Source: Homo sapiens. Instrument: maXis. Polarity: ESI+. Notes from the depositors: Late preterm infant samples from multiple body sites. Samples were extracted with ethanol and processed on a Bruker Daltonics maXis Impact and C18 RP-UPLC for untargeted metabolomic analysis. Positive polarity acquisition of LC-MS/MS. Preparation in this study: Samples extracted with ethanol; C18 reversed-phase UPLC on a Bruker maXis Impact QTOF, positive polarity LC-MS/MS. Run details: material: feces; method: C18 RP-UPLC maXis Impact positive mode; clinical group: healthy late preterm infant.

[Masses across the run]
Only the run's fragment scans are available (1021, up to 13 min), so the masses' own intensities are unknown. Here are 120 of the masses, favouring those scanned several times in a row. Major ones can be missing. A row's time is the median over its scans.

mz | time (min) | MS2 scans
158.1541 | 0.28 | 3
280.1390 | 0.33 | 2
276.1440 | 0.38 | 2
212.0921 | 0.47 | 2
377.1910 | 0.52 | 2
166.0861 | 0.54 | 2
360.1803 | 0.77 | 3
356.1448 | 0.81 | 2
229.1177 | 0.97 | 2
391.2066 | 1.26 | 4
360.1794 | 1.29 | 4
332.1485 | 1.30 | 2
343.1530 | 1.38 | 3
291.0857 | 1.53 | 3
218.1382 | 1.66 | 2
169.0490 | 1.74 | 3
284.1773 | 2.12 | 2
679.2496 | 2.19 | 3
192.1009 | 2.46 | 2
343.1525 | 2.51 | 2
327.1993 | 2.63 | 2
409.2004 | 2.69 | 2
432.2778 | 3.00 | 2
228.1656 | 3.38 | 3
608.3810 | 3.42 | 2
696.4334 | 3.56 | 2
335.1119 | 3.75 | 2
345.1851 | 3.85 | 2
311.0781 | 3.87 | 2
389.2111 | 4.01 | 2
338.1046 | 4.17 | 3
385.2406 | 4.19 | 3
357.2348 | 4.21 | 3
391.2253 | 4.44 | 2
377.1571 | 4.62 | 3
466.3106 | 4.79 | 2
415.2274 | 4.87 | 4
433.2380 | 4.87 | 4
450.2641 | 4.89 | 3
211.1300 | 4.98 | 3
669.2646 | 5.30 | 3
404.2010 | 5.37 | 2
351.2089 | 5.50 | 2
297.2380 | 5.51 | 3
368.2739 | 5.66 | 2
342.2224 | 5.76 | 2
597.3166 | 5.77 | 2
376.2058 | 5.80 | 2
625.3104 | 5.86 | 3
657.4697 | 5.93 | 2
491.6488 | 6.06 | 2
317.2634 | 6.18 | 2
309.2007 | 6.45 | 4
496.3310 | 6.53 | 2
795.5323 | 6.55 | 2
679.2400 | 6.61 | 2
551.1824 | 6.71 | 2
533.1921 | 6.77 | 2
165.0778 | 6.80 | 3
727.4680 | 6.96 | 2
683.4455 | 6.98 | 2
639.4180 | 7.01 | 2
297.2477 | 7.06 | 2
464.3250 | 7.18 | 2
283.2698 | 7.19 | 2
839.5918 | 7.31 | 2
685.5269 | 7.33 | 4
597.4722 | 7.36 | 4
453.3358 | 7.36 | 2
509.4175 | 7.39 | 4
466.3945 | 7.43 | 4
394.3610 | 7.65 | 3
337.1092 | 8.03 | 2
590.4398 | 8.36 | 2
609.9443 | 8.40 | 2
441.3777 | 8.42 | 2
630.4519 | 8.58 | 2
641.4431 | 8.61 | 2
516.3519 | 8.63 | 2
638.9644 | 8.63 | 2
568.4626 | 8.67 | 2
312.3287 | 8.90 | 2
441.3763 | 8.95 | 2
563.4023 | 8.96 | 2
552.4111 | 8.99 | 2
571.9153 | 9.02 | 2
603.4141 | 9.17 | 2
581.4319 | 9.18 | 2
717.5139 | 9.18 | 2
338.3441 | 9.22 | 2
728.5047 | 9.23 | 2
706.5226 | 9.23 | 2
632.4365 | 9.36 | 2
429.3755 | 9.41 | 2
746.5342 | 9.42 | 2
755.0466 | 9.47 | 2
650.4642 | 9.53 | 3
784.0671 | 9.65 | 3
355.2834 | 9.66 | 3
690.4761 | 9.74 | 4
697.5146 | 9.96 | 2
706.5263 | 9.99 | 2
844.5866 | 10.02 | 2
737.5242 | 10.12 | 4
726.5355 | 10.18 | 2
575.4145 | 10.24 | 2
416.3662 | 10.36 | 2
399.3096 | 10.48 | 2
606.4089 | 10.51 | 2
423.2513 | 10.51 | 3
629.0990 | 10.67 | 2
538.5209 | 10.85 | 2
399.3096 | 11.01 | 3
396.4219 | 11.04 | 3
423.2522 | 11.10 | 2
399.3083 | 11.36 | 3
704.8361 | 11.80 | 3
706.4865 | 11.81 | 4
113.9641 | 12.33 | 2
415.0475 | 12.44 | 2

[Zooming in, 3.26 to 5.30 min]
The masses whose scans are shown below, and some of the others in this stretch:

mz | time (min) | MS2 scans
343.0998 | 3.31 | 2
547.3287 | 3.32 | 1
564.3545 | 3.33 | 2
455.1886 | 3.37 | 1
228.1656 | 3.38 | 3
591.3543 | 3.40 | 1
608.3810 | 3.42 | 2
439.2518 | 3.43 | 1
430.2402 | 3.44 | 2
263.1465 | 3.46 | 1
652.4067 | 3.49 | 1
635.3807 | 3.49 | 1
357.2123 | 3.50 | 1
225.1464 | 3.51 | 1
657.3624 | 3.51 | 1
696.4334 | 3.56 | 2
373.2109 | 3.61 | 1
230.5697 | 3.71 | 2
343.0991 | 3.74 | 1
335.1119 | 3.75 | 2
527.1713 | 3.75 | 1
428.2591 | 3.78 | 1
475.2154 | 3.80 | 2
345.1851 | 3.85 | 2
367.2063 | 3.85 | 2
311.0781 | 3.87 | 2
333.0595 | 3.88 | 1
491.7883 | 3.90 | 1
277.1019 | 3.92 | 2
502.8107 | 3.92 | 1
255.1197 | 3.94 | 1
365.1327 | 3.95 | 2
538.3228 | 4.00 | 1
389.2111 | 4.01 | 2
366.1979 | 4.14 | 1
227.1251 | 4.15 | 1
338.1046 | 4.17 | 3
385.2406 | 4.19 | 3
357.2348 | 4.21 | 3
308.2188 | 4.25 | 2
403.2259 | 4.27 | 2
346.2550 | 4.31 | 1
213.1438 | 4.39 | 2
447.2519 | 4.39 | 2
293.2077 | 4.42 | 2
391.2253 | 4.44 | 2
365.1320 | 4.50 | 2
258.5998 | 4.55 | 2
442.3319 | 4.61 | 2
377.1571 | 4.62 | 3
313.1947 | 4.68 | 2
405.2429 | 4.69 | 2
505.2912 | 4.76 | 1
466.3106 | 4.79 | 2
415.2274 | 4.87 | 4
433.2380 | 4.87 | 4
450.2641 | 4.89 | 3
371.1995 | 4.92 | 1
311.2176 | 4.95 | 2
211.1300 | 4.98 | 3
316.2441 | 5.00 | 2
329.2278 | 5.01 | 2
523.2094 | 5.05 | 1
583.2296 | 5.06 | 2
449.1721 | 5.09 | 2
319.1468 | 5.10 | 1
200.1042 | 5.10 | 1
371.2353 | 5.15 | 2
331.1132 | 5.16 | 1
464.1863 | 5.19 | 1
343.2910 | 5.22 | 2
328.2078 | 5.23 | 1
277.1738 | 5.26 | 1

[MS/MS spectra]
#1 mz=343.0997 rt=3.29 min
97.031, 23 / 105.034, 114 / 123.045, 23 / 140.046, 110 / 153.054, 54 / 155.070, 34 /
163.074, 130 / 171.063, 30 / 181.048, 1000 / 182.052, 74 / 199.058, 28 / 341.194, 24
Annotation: [M+H-H2O]+ of C15H20O10; a weak lead is COc1cc(C(=O)OCC2OC(O)C(O)C(O)C2O)cc(OC)c1O or something close to it.
Possible structures for C15H20O10 [M+H-H2O]+ (probability):
42% COc1cc(C(=O)OCC2OC(O)C(O)C(O)C2O)cc(OC)c1O
8% Benzoic acid + 1O, 2MeO, O-Hex, COc1cc(C(=O)OC2OC(CO)C(O)C(O)C2O)cc(OC)c1O
3% COc1cc(C(=O)OC2C(O)OC(CO)C(O)C2O)cc(OC)c1O
3% COc1cc(C(=O)OC2C(O)C(O)OC(CO)C2O)cc(OC)c1O (in silico)
44% none of these
Annotated peaks:
181.048 = C9H9O4+
163.074 = C10H11O2+
153.054 = C8H9O3+
105.034 = C7H5O+

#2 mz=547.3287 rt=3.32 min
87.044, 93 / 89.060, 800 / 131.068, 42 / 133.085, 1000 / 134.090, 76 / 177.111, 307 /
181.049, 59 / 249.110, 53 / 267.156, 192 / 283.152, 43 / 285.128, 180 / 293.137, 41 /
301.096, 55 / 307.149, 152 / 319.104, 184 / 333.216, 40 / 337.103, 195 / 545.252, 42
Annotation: Likely dodecaethylene glycol, OCCOCCOCCOCCOCCOCCOCCOCCOCCOCCOCCOCCO (C24H50O13, [M+H]+).
Possible structures for C24H50O13 [M+H]+ (probability):
75% dodecaethylene glycol, OCCOCCOCCOCCOCCOCCOCCOCCOCCOCCOCCOCCO
25% none of these
Annotated peaks:
293.137 = C16H21O5+
283.152 = C15H23O5+
267.156 = C15H23O4+
249.110 = C14H17O4+
181.049 = C9H9O4+
177.111 = C8H17O4+ from *CCOCCOCCOCCO
133.085 = C6H13O3+ from *CCOCCOCCO
131.068 = C6H11O3+
89.060 = C4H9O2+ from *CCOCCO
87.044 = C4H7O2+

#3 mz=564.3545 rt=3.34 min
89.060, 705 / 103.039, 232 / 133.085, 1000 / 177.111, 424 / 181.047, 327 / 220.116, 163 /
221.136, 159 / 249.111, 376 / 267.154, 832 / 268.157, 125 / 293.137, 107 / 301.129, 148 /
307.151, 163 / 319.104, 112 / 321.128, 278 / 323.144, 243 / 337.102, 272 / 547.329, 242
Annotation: Comes out with scan 2, and together they fit one molecule, C24H50O13, as [M+H]+ there and [M+NH4]+ here. Likely dodecaethylene glycol, OCCOCCOCCOCCOCCOCCOCCOCCOCCOCCOCCOCCO (C24H50O13, [M+NH4]+). Class: Organooxygen compounds.
Possible structures for C24H50O13 [M+NH4]+ (probability):
80% dodecaethylene glycol, OCCOCCOCCOCCOCCOCCOCCOCCOCCOCCOCCOCCO
20% none of these
Annotated peaks:
547.329 = C24H51O13+ loss of NH3
301.129 = C14H21O7+
293.137 = C16H21O5+
249.111 = C14H17O4+
220.116 = C9H18NO5+
177.111 = C8H17O4+ from *CCOCCOCCOCCO
133.085 = C6H13O3+ from *CCOCCOCCO
103.039 = C4H7O3+
89.060 = C4H9O2+ from *CCOCCO

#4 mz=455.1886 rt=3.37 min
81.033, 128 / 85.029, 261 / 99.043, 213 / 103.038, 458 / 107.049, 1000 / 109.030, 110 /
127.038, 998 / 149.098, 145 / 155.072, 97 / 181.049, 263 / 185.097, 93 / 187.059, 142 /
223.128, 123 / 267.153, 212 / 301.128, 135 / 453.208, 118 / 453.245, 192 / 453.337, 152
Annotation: Ion formula probably C22H31O10+.
Annotated peaks:
301.128 = C14H21O7+
187.059 = C8H11O5+
185.097 = C13H13O+
181.049 = C9H9O4+
155.072 = C8H11O3+
127.038 = C6H7O3+
109.030 = C6H5O2+
107.049 = C7H7O+
103.038 = C4H7O3+
99.043 = C5H7O2+
85.029 = C4H5O2+
81.033 = C5H5O+

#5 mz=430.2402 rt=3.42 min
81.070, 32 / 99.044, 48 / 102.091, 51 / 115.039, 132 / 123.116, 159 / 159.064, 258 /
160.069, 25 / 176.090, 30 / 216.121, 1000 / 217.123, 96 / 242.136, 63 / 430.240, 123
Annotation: Likely COC(=O)CCC(=O)OCCN1C(C)(C)CC(OC(=O)CCC(=O)OC)CC1(C)C (C21H35NO8, [M+H]+). Class: Carboxylic acids and derivatives.
Possible structures for C21H35NO8 [M+H]+ (probability):
78% COC(=O)CCC(=O)OCCN1C(C)(C)CC(OC(=O)CCC(=O)OC)CC1(C)C
22% none of these
Annotated peaks:
430.240 = C21H36NO8+ (precursor)
216.121 = C10H18NO4+
159.064 = C7H11O4+ from *CCOC(=O)CCC(=O)OC
123.116 = C9H15+
115.039 = C5H7O3+ from *C(=O)CCC(=O)OC
102.091 = C5H12NO+
99.044 = C5H7O2+

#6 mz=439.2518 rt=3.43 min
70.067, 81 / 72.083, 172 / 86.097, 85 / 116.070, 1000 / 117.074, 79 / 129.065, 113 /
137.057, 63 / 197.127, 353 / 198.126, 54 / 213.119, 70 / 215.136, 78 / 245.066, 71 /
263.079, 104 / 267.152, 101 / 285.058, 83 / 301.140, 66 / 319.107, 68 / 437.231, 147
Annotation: C21H35N4O6+; most likely C21H34N4O6 as [M+H]+. No structure assigned. This scan alone may not settle the call.
Annotated peaks:
267.152 = C10H23N2O6+
215.136 = C10H19N2O3+
213.119 = C5H17N4O5+
198.126 = C14H16N+
197.127 = C10H17N2O2+
137.057 = C3H9N2O4+
129.065 = C5H9N2O2+
116.070 = C5H10NO2+
86.097 = C5H12N+
72.083 = C4H10N+
70.067 = C4H8N+

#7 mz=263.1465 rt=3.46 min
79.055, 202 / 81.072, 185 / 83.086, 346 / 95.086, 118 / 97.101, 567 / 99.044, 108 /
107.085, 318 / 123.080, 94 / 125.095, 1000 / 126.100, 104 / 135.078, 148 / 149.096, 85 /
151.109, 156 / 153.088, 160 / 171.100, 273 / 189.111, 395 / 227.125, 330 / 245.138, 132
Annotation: Tentatively the lipid MG 9:1;O2 (C12H22O6, [M+H]+). This scan alone may not settle the call.
Annotated peaks:
245.138 = C12H21O5+ loss of H2O
227.125 = C12H19O4+ loss of 2 H2O
189.111 = C9H17O4+ loss of C3H6O2
171.100 = C9H15O3+ loss of C3H8O3
149.096 = C10H13O+
125.095 = C8H13O+
123.080 = C8H11O+
107.085 = C8H11+
99.044 = C5H7O2+
97.101 = C7H13+
95.086 = C7H11+
83.086 = C6H11+
79.055 = C6H7+

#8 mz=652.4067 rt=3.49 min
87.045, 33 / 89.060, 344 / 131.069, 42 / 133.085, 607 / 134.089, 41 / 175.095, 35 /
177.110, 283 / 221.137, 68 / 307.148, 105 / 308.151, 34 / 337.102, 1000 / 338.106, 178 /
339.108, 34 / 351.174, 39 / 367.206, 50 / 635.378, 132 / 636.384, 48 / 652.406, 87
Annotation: Ion formula C28H62NO15+; adduct and structure open. Class: Organooxygen compounds.
Annotated peaks:
652.406 = C28H62NO15+ (precursor)
635.378 = C28H59O15+ loss of NH3
307.148 = C24H19+
221.137 = C10H21O5+
177.110 = C8H17O4+
133.085 = C6H13O3+
131.069 = C6H11O3+
89.060 = C4H9O2+

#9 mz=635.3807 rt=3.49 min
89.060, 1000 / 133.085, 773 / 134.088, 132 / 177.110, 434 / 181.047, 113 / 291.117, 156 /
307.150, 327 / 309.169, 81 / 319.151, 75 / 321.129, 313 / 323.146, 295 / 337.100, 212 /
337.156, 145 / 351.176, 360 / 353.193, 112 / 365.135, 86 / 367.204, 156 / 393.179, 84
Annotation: Likely HO-PEG14-OH, OCCOCCOCCOCCOCCOCCOCCOCCOCCOCCOCCOCCOCCOCCO (C28H58O15, [M+H]+). Class: Organooxygen compounds.
Possible structures for C28H58O15 [M+H]+ (probability):
76% HO-PEG14-OH, OCCOCCOCCOCCOCCOCCOCCOCCOCCOCCOCCOCCOCCOCCO
24% none of these
Annotated peaks:
309.169 = C17H25O5+
307.150 = C24H19+
181.047 = C9H9O4+
177.110 = C8H17O4+ from *CCOCCOCCOCCO
133.085 = C6H13O3+ from *CCOCCOCCO
89.060 = C4H9O2+ from *CCOCCO

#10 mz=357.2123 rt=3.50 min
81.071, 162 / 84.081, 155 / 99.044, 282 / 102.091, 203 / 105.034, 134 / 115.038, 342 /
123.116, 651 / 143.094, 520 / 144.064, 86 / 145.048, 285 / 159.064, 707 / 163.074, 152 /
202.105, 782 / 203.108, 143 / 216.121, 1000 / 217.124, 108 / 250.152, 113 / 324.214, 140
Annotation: Likely magnesium adduct ion: MgC17H34N2O2Cl+.

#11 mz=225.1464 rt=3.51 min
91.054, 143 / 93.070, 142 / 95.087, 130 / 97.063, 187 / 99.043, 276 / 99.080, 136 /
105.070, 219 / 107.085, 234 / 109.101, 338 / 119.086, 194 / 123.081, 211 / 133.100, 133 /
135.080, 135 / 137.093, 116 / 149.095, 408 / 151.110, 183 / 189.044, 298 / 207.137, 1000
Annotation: C13H21O3+; most likely C13H20O3 as [M+H]+. No structure assigned. This scan alone may not settle the call.
Annotated peaks:
207.137 = C13H19O2+ loss of H2O
151.110 = C10H15O+ loss of C3H6O2
149.095 = C10H13O+ loss of C3H8O2
135.080 = C9H11O+ loss of C4H10O2
133.100 = C10H13+ loss of C3H8O3
123.081 = C8H11O+
119.086 = C9H11+
109.101 = C8H13+
107.085 = C8H11+
105.070 = C8H9+
99.080 = C6H11O+
99.043 = C5H7O2+
97.063 = C6H9O+
95.087 = C7H11+
93.070 = C7H9+
91.054 = C7H7+

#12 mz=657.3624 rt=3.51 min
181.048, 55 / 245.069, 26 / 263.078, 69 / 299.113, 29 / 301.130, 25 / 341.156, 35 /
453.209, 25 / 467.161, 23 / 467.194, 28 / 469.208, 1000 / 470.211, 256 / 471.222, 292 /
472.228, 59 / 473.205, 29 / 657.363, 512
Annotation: Appears at about the same time as scan 9, and the two masses fit one molecule, C28H58O15, as [M+H]+ there and [M+Na]+ here. The ion is then C28H58NaO15+.

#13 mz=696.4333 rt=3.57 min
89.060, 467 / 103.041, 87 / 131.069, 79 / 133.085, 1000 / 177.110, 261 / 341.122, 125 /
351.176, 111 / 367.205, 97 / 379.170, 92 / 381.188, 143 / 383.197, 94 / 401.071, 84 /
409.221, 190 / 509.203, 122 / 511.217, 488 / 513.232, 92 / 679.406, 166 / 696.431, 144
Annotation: [M+NH4]+ of C30H62O16; a weak lead is HO-PEG15-OH, OCCOCCOCCOCCOCCOCCOCCOCCOCCOCCOCCOCCOCCOCCOCCO or something close to it. This scan alone may not settle the call.
Possible structures for C30H62O16 [M+NH4]+ (probability):
34% HO-PEG15-OH, OCCOCCOCCOCCOCCOCCOCCOCCOCCOCCOCCOCCOCCOCCOCCO
66% none of these
Annotated peaks:
696.431 = C30H66NO16+ (precursor)
679.406 = C30H63O16+ loss of NH3
511.217 = C18H39O16+
367.205 = C27H27O+
351.176 = C26H23O+
341.122 = C16H21O8+
177.110 = C8H17O4+
133.085 = C6H13O3+
131.069 = C6H11O3+
103.041 = C4H7O3+
89.060 = C4H9O2+

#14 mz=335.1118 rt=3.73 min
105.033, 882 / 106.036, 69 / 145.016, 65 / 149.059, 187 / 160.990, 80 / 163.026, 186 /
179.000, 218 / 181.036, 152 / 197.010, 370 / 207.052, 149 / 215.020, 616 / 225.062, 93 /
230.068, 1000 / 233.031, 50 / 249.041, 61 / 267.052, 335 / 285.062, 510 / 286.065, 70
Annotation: Reads as metal adduct ion.

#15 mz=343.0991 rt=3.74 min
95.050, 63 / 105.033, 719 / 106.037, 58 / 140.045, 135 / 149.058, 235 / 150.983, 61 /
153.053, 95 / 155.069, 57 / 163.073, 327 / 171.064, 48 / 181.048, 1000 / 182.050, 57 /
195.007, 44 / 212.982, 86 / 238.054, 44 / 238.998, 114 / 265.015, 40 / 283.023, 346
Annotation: C15H19O9+; most likely C15H20O10 as [M+H-H2O]+. No structure assigned. This scan alone may not settle the call.
Possible structures for C15H20O10 [M+H-H2O]+ (probability):
44% COc1cc(C(=O)OCC2OC(O)C(O)C(O)C2O)cc(OC)c1O
7% Benzoic acid + 1O, 2MeO, O-Hex, COc1cc(C(=O)OC2OC(CO)C(O)C(O)C2O)cc(OC)c1O
49% none of these
Annotated peaks:
181.048 = C9H9O4+
171.064 = C8H11O4+
163.073 = C10H11O2+
155.069 = C8H11O3+
153.053 = C8H9O3+
149.058 = C9H9O2+
105.033 = C7H5O+
95.050 = C6H7O+

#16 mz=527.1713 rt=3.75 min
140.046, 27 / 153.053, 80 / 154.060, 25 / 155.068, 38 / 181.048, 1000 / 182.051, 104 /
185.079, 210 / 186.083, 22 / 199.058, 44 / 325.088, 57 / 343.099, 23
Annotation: [M+H]+ of C24H30O13; a weak lead is COc1cc(C(=O)OCC2OC(Oc3cc(OC)c(OC)c(OC)c3)C(O)C(O)C2O)cc(OC)c1O or something close to it. Class: Tannins.
Possible structures for C24H30O13 [M+H]+ (probability):
12% COc1cc(C(=O)OCC2OC(Oc3cc(OC)c(OC)c(OC)c3)C(O)C(O)C2O)cc(OC)c1O
4% COc1cc(OC)c(OC2OC(COC(=O)c3cc(OC)c(O)c(OC)c3)C(O)C(O)C2O)c(OC)c1 (in silico)
84% none of these
Annotated peaks:
325.088 = C15H17O8+
199.058 = C9H11O5+
185.079 = C9H13O4+
181.048 = C9H9O4+
153.053 = C8H9O3+

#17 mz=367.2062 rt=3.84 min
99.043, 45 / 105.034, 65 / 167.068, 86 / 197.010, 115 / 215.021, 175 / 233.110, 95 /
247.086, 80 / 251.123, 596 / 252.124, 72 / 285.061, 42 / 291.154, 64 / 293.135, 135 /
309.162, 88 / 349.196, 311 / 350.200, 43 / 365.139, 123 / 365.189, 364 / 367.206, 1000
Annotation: Ion formula probably C18H32NaO6+.
Annotated peaks:
367.206 = C18H32NaO6+ (precursor)
349.196 = C18H30NaO5+ loss of H2O
293.135 = C14H22NaO5+ loss of C4H10O
291.154 = C15H24NaO4+ loss of C3H8O2
251.123 = C12H20NaO4+
105.034 = C7H5O+

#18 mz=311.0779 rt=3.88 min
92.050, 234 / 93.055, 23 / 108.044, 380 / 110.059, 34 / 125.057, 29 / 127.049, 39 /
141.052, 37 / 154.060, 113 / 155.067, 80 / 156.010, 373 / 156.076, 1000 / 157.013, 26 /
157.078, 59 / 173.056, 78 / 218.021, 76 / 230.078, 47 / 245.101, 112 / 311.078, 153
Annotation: Likely Sulfadimethoxine, COc1cc(NS(=O)(=O)c2ccc(N)cc2)nc(OC)n1 (C12H14N4O4S, [M+H]+). Class: Benzene and substituted derivatives.
Possible structures for C12H14N4O4S [M+H]+ (probability):
79% Sulfadimethoxine, COc1cc(NS(=O)(=O)c2ccc(N)cc2)nc(OC)n1
9% sulphamoprine, COc1cc(OC)nc(NS(=O)(=O)c2ccc(N)cc2)n1
5% Sulfadoxine, COc1ncnc(NS(=O)(=O)c2ccc(N)cc2)c1OC
7% none of these
Annotated peaks:
311.078 = C12H15N4O4S+ (precursor)
245.101 = C12H13N4O2+ loss of H2O2S
173.056 = C6H9N2O4+
156.076 = C6H10N3O2+ from *Nc1cc(OC)nc(OC)n1
154.060 = C6H8N3O2+ from *Nc1cc(OC)nc(OC)n1
108.044 = C6H6NO+
92.050 = C6H6N+ from *c1ccc(N)cc1

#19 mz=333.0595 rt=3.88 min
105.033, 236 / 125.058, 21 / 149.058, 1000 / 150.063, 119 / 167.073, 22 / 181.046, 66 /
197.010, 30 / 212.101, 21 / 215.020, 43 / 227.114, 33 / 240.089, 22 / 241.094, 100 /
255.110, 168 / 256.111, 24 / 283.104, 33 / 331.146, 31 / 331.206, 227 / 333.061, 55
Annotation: Appears at about the same time as scan 18, and the two masses fit one molecule, C12H14N4O4S, as [M+H]+ there and [M+Na]+ here. Likely Sulfadimethoxine, COc1cc(NS(=O)(=O)c2ccc(N)cc2)nc(OC)n1 (C12H14N4O4S, [M+Na]+). Another ion of the same compound would help confirm this.
Annotated peaks:
333.061 = C12H14N4NaO4S+ (precursor)
105.033 = C7H5O+

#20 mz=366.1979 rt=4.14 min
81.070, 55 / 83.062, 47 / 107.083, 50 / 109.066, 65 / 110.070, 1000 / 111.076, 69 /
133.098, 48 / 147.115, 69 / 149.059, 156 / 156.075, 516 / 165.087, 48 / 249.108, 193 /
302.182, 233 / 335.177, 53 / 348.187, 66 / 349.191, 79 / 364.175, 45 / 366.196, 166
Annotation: Ion formula probably C18H28N3O5+. This scan alone may not settle the call.
Annotated peaks:
165.087 = C5H13N2O4+
156.075 = C6H10N3O2+
149.059 = C9H9O2+
147.115 = C11H15+
133.098 = C5H13N2O2+
110.070 = C5H8N3+
109.066 = C7H9O+
107.083 = C3H11N2O2+
81.070 = C6H9+

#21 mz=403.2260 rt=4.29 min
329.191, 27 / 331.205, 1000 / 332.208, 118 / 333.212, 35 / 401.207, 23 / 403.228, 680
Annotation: C18H36NaO8+; most likely C18H36O8 as [M+Na]+. No structure assigned. Some main peaks are unassigned, so the spectrum may be mixed.

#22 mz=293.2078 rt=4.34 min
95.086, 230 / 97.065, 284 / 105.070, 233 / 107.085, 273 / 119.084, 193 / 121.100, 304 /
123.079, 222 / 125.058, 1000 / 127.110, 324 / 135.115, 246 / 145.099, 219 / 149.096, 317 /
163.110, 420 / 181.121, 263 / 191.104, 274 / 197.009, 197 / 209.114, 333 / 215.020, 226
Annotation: Ion formula probably C18H29O3+. This scan alone may not settle the call.
Annotated peaks:
181.121 = C11H17O2+
163.110 = C11H15O+
149.096 = C10H13O+
135.115 = C10H15+
127.110 = C8H15O+
125.058 = C7H9O2+
123.079 = C8H11O+
121.100 = C9H13+
119.084 = C9H11+
107.085 = C8H11+
105.070 = C8H9+
97.065 = C6H9O+
95.086 = C7H11+

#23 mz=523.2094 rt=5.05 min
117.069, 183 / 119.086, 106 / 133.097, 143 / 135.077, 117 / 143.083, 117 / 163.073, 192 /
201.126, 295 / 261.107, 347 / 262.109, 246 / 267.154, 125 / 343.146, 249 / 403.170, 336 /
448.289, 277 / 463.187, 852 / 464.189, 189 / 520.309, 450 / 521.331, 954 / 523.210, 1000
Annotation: Ion formula probably C24H36NaO11+. This scan alone may not settle the call. Some main peaks are unassigned, so the spectrum may be mixed.

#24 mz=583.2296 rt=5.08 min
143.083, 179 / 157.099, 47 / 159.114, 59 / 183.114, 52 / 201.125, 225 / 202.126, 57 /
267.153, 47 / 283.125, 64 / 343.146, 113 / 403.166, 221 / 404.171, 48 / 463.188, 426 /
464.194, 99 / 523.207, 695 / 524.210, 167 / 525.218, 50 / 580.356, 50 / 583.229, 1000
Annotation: Ion formula probably C26H40NaO13+.

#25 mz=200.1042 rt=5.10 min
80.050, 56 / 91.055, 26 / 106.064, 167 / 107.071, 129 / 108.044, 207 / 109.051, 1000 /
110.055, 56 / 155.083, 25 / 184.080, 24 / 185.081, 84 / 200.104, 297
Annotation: [M+H]+ of C13H13NO; a weak lead is 3-(4-methylanilino)phenol, Cc1ccc(Nc2cccc(O)c2)cc1 or something close to it.
Annotated peaks:
200.104 = C13H14NO+ (precursor)
108.044 = C6H6NO+ loss of C7H8
106.064 = C7H8N+ loss of C6H6O
80.050 = C5H6N+

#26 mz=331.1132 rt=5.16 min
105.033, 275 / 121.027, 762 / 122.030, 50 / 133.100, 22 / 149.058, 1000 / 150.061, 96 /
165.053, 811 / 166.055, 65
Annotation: C18H19O6+; most likely C18H18O6 as [M+H]+. No structure assigned. Class: Benzene and substituted derivatives.
Possible structures for C18H18O6 [M+H]+ (probability):
16% O=C(OCCOCCOC(=O)c1ccc(O)cc1)c1ccccc1 (in silico)
3% O=C(OCCOCCOC(=O)c1ccccc1O)c1ccccc1 (in silico)
81% none of these
Annotated peaks:
149.058 = C9H9O2+
121.027 = C7H5O2+
105.033 = C7H5O+

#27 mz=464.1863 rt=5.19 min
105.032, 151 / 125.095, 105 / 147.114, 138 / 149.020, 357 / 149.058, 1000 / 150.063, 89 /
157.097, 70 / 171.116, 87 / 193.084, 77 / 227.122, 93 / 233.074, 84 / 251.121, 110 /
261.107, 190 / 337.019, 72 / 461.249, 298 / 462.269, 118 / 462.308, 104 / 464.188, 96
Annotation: Ion formula probably C23H30NO9+. This scan alone may not settle the call.

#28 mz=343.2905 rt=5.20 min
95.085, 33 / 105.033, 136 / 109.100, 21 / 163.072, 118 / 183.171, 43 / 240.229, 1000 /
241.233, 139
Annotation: Ion formula C19H39N2O3+; adduct and structure open. Some main peaks are unassigned, so the spectrum may be mixed.

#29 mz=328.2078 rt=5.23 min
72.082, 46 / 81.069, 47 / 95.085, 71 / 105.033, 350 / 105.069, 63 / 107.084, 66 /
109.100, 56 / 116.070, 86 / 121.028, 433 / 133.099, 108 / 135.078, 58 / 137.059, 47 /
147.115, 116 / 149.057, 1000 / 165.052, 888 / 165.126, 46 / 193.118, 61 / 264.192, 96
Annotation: C17H30NO5+; most likely C17H26O5 as [M+NH4]+. No structure assigned. Some main peaks are unassigned, so the spectrum may be mixed.

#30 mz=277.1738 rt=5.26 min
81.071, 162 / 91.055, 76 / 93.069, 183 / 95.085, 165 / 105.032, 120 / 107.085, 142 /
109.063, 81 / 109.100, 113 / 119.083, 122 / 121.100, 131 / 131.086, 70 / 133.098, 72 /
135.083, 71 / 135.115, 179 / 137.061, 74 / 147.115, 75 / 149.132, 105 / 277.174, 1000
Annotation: Ion formula probably C15H26NaO3+. This scan alone may not settle the call.
Possible structures for C15H26O3 [M+Na]+ (probability):
43% 6-Acetoxydihydrotheaspirane, CC(=O)OC1(C)CCCC(C)(C)C12CCC(C)O2
57% none of these
Annotated peaks:
277.174 = C15H26NaO3+ (precursor)
137.061 = C8H9O2+
131.086 = C10H11+
91.055 = C7H7+
81.071 = C6H9+

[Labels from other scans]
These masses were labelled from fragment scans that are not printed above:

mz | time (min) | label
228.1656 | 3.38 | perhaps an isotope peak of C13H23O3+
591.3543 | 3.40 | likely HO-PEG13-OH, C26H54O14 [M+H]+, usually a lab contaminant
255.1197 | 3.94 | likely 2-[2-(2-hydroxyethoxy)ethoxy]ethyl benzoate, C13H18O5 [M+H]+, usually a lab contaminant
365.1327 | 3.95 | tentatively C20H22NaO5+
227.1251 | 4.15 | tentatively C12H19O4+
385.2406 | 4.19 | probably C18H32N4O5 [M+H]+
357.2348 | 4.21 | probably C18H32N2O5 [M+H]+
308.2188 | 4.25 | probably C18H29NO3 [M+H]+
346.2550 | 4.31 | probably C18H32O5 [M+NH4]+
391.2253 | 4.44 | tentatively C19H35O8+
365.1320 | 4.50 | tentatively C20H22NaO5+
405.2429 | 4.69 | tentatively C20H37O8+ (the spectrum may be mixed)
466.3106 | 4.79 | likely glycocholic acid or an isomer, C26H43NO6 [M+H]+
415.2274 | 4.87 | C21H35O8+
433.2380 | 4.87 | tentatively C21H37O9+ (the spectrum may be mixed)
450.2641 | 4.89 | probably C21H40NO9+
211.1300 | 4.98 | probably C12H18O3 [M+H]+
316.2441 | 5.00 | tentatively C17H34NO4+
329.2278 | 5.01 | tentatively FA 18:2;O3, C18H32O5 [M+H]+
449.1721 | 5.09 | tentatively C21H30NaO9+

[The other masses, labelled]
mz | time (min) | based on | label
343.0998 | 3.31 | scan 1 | tentatively COc1cc(C(=O)OCC2OC(O)C(O)C(O)C2O)cc(OC)c1O or an isomer, C15H20O10 [M+H-H2O]+
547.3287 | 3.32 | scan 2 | likely dodecaethylene glycol, C24H50O13 [M+H]+, usually a lab contaminant
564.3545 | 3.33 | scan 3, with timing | probably [M+NH4]+ of the molecule that gives 547.3287 (likely dodecaethylene glycol), usually a lab contaminant
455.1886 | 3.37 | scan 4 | tentatively C22H31O10+
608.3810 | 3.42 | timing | probably [M+NH4]+ of the molecule that gives 591.3543 (likely HO-PEG13-OH), usually a lab contaminant
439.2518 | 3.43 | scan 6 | probably C21H34N4O6 [M+H]+
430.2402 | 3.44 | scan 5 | likely COC(=O)CCC(=O)OCCN1C(C)(C)CC(OC(=O)CCC(=O)OC)CC1(C)C, C21H35NO8 [M+H]+, usually a lab contaminant
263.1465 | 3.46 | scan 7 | tentatively MG 9:1;O2, C12H22O6 [M+H]+
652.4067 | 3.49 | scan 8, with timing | probably [M+NH4]+ of the molecule that gives 635.3807 (likely HO-PEG14-OH), usually a lab contaminant
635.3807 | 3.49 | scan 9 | likely HO-PEG14-OH, C28H58O15 [M+H]+, usually a lab contaminant
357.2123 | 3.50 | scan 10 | probably a magnesium adduct ion
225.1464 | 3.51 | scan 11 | probably C13H20O3 [M+H]+
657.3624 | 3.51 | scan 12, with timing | probably [M+Na]+ of the molecule that gives 635.3807 (likely HO-PEG14-OH), usually a lab contaminant
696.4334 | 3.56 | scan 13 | tentatively HO-PEG15-OH or an isomer, C30H62O16 [M+NH4]+, usually a lab contaminant
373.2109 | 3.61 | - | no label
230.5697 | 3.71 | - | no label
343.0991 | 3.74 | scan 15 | probably C15H20O10 [M+H-H2O]+
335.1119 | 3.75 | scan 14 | probably a metal adduct ion
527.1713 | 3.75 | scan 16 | tentatively COc1cc(C(=O)OCC2OC(Oc3cc(OC)c(OC)c(OC)c3)C(O)C(O)C2O)cc(OC)c1O or an isomer, C24H30O13 [M+H]+
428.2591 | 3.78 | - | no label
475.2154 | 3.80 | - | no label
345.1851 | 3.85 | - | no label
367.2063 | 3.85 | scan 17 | tentatively C18H32NaO6+
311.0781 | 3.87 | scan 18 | likely Sulfadimethoxine, C12H14N4O4S [M+H]+, often an added standard
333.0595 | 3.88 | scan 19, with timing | probably [M+Na]+ of the molecule that gives 311.0781 (likely Sulfadimethoxine), often an added standard
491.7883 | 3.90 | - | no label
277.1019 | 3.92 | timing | probably [M+Na]+ of the molecule that gives 255.1197 (likely 2-[2-(2-hydroxyethoxy)ethoxy]ethyl benzoate), usually a lab contaminant
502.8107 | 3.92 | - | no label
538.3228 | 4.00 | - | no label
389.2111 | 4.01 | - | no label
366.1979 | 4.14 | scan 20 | tentatively C18H28N3O5+
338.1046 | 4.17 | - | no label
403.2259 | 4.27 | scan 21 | probably C18H36O8 [M+Na]+ (the spectrum may be mixed)
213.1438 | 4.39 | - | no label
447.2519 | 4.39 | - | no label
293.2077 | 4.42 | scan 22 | tentatively C18H29O3+
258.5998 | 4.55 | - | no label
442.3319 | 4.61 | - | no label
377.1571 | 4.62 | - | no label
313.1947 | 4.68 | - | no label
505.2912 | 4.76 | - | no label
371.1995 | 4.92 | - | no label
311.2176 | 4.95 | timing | probably [M+H-H2O]+ of the molecule that gives 329.2278 (tentatively FA 18:2;O3)
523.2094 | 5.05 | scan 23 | tentatively C24H36NaO11+ (the spectrum may be mixed)
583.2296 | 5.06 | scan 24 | tentatively C26H40NaO13+
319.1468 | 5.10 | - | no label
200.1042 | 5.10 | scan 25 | tentatively 3-(4-methylanilino)phenol or an isomer, C13H13NO [M+H]+
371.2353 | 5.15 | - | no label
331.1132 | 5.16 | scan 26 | probably C18H18O6 [M+H]+
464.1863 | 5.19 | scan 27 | tentatively C23H30NO9+
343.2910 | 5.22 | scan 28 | probably C19H39N2O3+ (the spectrum may be mixed)
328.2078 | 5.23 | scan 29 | probably C17H26O5 [M+NH4]+ (the spectrum may be mixed)
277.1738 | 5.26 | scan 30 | tentatively C15H26NaO3+

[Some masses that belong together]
- At 3.32 min, 2 masses probably come from one molecule, likely dodecaethylene glycol (C24H50O13), usually a lab contaminant: 547.3287 [M+H]+ and 564.3545 [M+NH4]+.
- At 3.40 min, 2 masses probably come from one molecule, likely HO-PEG13-OH (C26H54O14), usually a lab contaminant: 591.3543 [M+H]+ and 608.3810 [M+NH4]+.
- At 3.49 min, 3 masses probably come from one molecule, likely HO-PEG14-OH (C28H58O15), usually a lab contaminant: 635.3807 [M+H]+, 657.3624 [M+Na]+ and 652.4067 [M+NH4]+.
- At 3.87 min, 2 masses probably come from one molecule, likely Sulfadimethoxine (C12H14N4O4S), often an added standard: 311.0781 [M+H]+ and 333.0595 [M+Na]+.
- At 3.94 min, 2 masses probably come from one molecule, likely 2-[2-(2-hydroxyethoxy)ethoxy]ethyl benzoate (C13H18O5), usually a lab contaminant: 255.1197 [M+H]+ and 277.1019 [M+Na]+.
- At 5.01 min, 2 masses probably come from one molecule, tentatively FA 18:2;O3 (C18H32O5): 329.2278 [M+H]+ and 311.2176 [M+H-H2O]+.